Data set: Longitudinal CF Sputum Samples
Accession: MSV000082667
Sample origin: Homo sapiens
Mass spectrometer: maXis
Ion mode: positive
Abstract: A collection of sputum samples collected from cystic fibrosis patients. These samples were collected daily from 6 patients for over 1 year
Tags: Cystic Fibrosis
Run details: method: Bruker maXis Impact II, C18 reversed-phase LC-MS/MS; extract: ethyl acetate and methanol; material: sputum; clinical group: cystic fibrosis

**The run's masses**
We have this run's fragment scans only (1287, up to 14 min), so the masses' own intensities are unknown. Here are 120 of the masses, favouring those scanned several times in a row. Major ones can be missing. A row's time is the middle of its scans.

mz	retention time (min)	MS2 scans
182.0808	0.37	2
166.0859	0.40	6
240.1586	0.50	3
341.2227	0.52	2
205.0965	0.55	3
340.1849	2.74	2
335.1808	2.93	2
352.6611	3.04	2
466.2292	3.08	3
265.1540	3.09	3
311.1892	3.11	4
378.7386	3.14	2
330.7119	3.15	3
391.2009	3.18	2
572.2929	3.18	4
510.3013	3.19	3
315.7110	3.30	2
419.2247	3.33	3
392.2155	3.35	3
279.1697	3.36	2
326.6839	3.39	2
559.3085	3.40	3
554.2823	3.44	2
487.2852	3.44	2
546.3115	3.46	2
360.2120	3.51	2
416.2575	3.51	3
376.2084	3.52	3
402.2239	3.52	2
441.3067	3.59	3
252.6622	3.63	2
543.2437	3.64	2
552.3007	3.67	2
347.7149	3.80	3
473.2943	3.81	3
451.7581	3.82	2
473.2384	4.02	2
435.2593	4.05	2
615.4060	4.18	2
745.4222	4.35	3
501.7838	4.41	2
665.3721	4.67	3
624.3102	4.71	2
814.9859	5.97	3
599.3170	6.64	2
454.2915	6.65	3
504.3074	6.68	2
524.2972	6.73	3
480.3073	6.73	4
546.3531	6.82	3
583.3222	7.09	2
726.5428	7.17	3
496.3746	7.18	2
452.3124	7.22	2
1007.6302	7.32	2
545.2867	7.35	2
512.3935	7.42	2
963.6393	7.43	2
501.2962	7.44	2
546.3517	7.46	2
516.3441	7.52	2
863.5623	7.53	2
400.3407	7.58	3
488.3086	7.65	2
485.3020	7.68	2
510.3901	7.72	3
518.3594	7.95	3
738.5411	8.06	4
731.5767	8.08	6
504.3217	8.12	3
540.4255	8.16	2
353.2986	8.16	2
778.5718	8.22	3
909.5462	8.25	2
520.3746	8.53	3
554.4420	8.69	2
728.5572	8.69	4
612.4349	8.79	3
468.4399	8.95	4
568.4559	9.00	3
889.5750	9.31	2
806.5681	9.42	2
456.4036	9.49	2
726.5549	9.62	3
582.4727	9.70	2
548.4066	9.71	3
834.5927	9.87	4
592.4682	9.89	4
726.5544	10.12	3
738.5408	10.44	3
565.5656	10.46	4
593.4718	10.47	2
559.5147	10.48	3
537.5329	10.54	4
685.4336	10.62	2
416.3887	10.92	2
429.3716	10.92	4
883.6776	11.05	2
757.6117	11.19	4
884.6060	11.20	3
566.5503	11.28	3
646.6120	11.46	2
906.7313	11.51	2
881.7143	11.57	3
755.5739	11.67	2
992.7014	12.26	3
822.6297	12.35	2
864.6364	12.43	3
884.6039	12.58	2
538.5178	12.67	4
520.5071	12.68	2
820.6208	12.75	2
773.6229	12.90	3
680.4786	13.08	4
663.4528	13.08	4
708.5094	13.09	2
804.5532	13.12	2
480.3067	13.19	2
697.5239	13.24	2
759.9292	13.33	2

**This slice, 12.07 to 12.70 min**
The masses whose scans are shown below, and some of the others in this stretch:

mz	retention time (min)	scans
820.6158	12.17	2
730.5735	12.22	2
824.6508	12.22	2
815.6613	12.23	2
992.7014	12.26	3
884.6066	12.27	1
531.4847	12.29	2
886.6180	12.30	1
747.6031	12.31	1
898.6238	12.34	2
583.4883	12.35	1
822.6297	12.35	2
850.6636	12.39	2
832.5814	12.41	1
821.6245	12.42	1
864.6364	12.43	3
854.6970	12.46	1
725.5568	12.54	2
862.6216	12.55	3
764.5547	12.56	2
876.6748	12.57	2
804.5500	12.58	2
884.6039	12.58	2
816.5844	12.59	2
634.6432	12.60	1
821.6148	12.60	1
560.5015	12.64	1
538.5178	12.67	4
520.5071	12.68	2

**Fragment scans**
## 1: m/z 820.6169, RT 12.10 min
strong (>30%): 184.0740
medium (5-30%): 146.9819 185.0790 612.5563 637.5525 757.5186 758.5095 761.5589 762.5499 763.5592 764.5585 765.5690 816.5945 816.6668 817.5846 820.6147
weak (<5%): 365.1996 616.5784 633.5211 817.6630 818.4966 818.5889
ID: Ion formula C48H87NO7P+; adduct and structure open. A better scan would help confirm this.

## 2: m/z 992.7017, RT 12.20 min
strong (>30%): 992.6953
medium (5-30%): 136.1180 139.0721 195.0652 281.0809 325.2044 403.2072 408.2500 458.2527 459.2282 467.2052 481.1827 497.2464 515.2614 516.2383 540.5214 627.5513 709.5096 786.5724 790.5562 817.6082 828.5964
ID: Best ion formula, uncertain: C54H99NNaO13+. Another ion of the same compound would help confirm this. Confidence 0.70.
Annotated peaks: 992.6953 precursor; 828.5964 C47H83NNaO9+; 790.5562 C44H79NaO10+•; 786.5724 C43H80NO11+; 709.5096 C37H73O12+; 467.2052 C27H31O7+; 458.2527 C26H36NO6+; 403.2072 C21H32NaO6+; 281.0809 C17H13O4+; 195.0652 C10H11O4+; 139.0721 C6H12NaO2+

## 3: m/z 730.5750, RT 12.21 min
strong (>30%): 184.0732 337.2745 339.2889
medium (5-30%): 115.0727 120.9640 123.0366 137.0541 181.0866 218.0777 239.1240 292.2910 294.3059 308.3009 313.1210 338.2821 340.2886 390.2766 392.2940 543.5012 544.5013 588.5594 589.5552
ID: Ion formula C41H81NO7P+; adduct and structure open. A better scan would help confirm this. Confidence 0.93.
Annotated peaks: 589.5552 C39H73O3+; 543.5012 C36H65NO2+•; 392.2940 C27H38NO+; 390.2766 C20H41NO4P+; 339.2889 C21H39O3+; 218.0777 C5H17NO6P+

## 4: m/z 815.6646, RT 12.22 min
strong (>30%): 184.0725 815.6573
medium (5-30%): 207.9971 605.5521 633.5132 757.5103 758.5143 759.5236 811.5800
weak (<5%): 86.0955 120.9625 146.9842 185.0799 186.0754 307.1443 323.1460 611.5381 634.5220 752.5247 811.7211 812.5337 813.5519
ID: Ion C46H92N2O7P+, likely [M+NH4]+ of C46H88NO7P; structure open. Confidence 0.81.
Annotated peaks: 815.6573 precursor; 185.0799 C9H13O4+; 146.9842 C4H4O4P+

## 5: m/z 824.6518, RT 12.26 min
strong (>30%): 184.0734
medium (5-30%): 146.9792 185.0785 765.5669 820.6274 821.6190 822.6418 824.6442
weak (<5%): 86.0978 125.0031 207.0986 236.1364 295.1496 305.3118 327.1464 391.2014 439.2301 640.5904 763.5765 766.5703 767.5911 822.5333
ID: Ion C48H91NO7P+, likely [M+H]+ of C48H90NO7P; structure open. A better scan would help confirm this. Confidence 0.90.

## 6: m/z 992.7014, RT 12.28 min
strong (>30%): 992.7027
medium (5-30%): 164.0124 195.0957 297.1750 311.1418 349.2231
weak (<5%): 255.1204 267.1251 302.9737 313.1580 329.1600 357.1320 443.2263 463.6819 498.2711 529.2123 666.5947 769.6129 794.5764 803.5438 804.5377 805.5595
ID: A weak lead: Hex2Cer 42:3;O2, C54H99NO13, [M+Na]+. Another ion of the same compound would help confirm this. Confidence 0.58.
Annotated peaks: 992.7027 precursor; 794.5764 C45H80NO10+; 769.6129 C43H86NaO9+; 666.5947 C45H78O3+•; 443.2263 C22H35O9+; 357.1320 C20H21O6+; 349.2231 C20H31NO4+•; 313.1580 C23H21O+; 311.1418 C23H19O+; 267.1251 C17H17NO2+•; 255.1204 C11H20NaO5+

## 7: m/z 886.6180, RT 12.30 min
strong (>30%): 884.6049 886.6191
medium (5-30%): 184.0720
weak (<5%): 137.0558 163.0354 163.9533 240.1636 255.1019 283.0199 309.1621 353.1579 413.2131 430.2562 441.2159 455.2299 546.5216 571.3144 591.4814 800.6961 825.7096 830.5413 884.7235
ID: Best ion formula, uncertain: C46H89NNaO13+. Another ion of the same compound would help confirm this.

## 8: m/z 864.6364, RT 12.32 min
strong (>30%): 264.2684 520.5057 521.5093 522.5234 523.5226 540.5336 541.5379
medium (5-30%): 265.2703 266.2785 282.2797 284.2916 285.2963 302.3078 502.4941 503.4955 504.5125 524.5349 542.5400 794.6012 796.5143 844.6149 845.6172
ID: Ion C46H90NO13+, likely [M+H]+ of C46H89NO13; structure open.

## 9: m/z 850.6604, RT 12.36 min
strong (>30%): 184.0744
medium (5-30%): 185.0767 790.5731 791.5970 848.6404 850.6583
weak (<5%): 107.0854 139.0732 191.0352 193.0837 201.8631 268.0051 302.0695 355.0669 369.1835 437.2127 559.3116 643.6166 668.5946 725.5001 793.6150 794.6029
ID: Best ion formula, uncertain: C48H94NNaO7P+. Another ion of the same compound would help confirm this. Confidence 0.71.

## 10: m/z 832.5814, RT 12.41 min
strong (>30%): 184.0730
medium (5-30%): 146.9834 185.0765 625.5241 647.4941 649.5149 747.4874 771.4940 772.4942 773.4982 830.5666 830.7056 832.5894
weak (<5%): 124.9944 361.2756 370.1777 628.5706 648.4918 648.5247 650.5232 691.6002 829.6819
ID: Probably PC 40:7, C48H82NO8P, as [M+H]+. A better scan would help confirm this. Confidence 0.84.
Annotated peaks: 832.5894 precursor; 649.5149 C36H74O7P+; 146.9834 C4H4O4P+

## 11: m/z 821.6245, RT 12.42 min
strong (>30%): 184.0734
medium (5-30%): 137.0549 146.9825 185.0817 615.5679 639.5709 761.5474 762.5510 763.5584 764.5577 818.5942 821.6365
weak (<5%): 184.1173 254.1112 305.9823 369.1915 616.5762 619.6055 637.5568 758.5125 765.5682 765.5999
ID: Probably PC O-40:6, C48H86NO7P, as [M+H]+. What was isolated is the M+1 isotope of that ion. Confidence 0.82.

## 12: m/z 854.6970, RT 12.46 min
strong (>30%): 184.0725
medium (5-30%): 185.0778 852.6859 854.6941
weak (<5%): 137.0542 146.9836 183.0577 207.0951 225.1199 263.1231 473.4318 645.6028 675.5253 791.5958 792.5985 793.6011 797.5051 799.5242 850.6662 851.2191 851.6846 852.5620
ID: Ion C50H97NO7P+, likely [M+H]+ of C50H96NO7P; structure open. A better scan would help confirm this. Confidence 0.72.
Annotated peaks: 854.6941 precursor; 146.9836 C4H4O4P+

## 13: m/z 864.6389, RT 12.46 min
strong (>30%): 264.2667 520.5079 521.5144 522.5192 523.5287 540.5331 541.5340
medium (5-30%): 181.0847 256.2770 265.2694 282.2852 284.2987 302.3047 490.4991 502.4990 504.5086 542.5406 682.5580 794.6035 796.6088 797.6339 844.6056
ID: Ion formula C46H90NO13+; adduct and structure open.

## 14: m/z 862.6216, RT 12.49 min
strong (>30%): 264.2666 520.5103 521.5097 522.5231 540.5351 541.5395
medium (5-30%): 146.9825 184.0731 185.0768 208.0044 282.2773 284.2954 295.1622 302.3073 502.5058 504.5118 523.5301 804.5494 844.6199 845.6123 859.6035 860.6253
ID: Ion formula C46H88NO13+; adduct and structure open.

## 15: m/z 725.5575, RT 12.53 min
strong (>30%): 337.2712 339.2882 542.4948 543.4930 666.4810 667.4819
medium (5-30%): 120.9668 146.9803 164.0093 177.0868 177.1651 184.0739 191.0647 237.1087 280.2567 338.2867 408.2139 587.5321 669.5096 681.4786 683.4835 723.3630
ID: Best ion formula, uncertain: C41H78N2O6P+.

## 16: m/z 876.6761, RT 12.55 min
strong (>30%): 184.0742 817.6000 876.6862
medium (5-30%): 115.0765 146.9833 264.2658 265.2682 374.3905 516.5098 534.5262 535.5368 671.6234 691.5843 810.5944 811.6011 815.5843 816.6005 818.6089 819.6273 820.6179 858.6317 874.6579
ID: Best ion formula, uncertain: C50H96NNaO7P+. Another ion of the same compound would help confirm this.

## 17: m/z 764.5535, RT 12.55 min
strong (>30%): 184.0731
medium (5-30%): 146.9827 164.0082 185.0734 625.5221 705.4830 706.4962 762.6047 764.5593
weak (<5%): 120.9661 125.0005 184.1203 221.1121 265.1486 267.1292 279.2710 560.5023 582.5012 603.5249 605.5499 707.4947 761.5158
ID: Best ion formula, uncertain: C42H80NNaO7P+. Confidence 0.64.
Annotated peaks: 764.5593 precursor; 705.4830 C39H71NaO7P+ (C3H9N lost); 605.5499 C39H73O4+; 560.5023 C36H66NO3+; 164.0082 C2H8NNaO4P+

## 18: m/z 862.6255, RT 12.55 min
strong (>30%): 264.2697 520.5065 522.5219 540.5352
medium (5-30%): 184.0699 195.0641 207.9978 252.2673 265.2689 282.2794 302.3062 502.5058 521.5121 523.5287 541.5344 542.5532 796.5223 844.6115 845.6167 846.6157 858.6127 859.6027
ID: A weak lead: Hex2Cer 34:1;O2, C46H87NO13, [M+H]+. A better scan would help confirm this. Confidence 0.62.
Annotated peaks: 844.6115 C46H86NO12+ (H2O lost); 541.5344 C38H69O+; 540.5352 C34H70NO3+; 522.5219 C34H68NO2+; 520.5065 C34H66NO2+; 282.2794 C18H36NO+; 252.2673 C17H34N+; 195.0641 C10H11O4+

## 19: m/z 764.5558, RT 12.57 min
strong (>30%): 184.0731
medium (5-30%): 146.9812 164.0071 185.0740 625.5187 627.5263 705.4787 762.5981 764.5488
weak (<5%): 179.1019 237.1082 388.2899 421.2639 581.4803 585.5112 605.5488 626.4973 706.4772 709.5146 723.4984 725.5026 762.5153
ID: Best ion formula, uncertain: C42H80NNaO7P+. Confidence 0.50.
Annotated peaks: 764.5488 precursor; 625.5187 C41H69O4+; 164.0071 C2H8NNaO4P+; 146.9812 C2H5NaO4P+

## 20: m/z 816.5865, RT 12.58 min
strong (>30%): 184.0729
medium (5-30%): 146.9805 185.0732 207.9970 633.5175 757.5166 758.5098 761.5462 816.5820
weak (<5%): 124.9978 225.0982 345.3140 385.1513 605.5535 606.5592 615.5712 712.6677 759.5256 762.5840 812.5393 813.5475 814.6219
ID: Best ion formula, uncertain: C46H84NNaO7P+. Confidence 0.85. Class: Glycerophospholipids.
Annotated peaks: 816.5820 precursor; 761.5462 C45H78O7P+; 758.5098 C42H74NNaO7P+ (C4H10 lost); 207.9970 C3H8NNaO6P+; 146.9805 C2H5NaO4P+

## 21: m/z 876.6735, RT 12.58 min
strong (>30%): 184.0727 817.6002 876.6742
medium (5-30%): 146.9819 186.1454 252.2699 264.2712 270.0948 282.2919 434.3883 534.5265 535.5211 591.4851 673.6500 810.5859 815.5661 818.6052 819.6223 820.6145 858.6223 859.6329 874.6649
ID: A weak lead: PC O-44:7, C52H92NO7P, [M+H]+. What was isolated is the M+2 isotope of that ion. Confidence 0.57.

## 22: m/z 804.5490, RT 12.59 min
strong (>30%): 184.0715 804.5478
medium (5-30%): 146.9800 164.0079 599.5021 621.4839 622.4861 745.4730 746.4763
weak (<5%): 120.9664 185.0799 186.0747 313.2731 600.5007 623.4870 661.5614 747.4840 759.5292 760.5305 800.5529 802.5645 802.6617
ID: Ion formula C46H79NO8P+; adduct and structure open.

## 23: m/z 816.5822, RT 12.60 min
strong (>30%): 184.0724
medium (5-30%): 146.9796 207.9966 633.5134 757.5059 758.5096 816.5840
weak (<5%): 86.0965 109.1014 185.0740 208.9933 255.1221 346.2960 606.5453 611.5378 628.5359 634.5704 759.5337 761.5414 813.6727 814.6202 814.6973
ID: Best ion formula, uncertain: C46H84NNaO7P+. Another ion of the same compound would help confirm this. Confidence 0.70.

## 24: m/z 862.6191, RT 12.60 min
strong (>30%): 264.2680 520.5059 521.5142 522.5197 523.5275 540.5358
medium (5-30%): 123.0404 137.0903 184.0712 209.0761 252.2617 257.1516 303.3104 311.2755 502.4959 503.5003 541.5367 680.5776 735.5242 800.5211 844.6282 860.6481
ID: Ion formula C46H88NO13+; adduct and structure open. A better scan would help confirm this.

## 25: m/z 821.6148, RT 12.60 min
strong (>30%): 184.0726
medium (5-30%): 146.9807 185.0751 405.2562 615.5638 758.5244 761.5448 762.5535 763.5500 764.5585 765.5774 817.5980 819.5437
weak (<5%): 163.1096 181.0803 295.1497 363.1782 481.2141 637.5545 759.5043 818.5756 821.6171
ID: A weak lead: SM 42:6;O3, C47H85N2O7P, [M+H]+. Confidence 0.58.
Annotated peaks: 821.6171 precursor; 765.5774 C45H82O7P+ (C2H4N2 lost); 764.5585 C44H79NO7P+ (C3H7N lost); 761.5448 C45H78O7P+ (C2H8N2 lost); 637.5545 C43H73O3+; 405.2562 C31H33+

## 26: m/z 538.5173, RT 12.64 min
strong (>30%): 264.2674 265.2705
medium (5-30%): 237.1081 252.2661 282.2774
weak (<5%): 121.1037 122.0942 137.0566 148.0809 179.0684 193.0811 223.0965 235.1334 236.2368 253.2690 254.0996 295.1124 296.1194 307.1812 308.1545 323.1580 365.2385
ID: ceramide; Cer 18:1;O2/16:0; C34H67NO3; [M+H]+.
Annotated peaks: 264.2674 C18H34N+

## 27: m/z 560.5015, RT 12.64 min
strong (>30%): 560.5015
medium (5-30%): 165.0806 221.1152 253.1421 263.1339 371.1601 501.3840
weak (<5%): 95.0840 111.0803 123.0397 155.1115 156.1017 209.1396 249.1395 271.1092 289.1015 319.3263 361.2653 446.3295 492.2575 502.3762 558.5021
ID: Elutes with scan 26, and the two masses fit one molecule, C34H67NO3, as [M+H]+ there and [M+Na]+ here. So this ion is probably C34H67NNaO3+.

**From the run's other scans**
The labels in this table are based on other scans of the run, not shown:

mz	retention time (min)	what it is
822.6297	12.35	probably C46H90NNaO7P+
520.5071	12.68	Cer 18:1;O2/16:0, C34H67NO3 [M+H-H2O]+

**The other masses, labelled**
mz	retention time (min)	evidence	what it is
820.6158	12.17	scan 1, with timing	probably C48H87NO7P+, though it may just be [M+Na]+ of the molecule that gives 815.6613 (C46H88NO7P)
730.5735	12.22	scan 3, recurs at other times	probably C41H81NO7P+ (perhaps background, or a peak's tail)
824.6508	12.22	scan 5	probably C48H90NO7P [M+H]+
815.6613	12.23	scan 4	probably C46H88NO7P [M+NH4]+
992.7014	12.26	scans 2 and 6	tentatively Hex2Cer 42:3;O2, C54H99NO13 [M+Na]+
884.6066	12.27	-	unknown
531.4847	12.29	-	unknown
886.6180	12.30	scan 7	tentatively C46H89NNaO13+
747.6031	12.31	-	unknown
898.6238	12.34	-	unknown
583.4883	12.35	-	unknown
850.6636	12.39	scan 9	tentatively C48H94NNaO7P+
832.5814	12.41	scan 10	likely PC 40:7, C48H82NO8P [M+H]+
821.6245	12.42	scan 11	perhaps an isotope peak of C48H87NO7P+
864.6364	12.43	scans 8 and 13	probably C46H89NO13 [M+H]+
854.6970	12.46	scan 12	probably C50H96NO7P [M+H]+
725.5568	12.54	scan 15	tentatively C41H78N2O6P+
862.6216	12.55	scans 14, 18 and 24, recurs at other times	tentatively Hex2Cer 34:1;O2, C46H87NO13 [M+H]+ (perhaps background, or a peak's tail)
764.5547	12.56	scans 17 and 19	tentatively C42H80NNaO7P+
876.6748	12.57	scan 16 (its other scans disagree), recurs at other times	tentatively C50H96NNaO7P+ (perhaps background, or a peak's tail)
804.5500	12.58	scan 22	probably C46H79NO8P+
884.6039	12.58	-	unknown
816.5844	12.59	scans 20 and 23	tentatively C46H84NNaO7P+
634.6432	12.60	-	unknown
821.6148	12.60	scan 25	tentatively SM 42:6;O3, C47H85N2O7P [M+H]+
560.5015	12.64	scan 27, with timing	probably [M+Na]+ of the molecule that gives 538.5178 (Cer 18:1;O2/16:0)
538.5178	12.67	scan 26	Cer 18:1;O2/16:0, C34H67NO3 [M+H]+

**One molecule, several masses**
- At 12.67 min, 2 masses probably come from one molecule, Cer 18:1;O2/16:0 (C34H67NO3): 538.5178 [M+H]+ and 560.5015 [M+Na]+.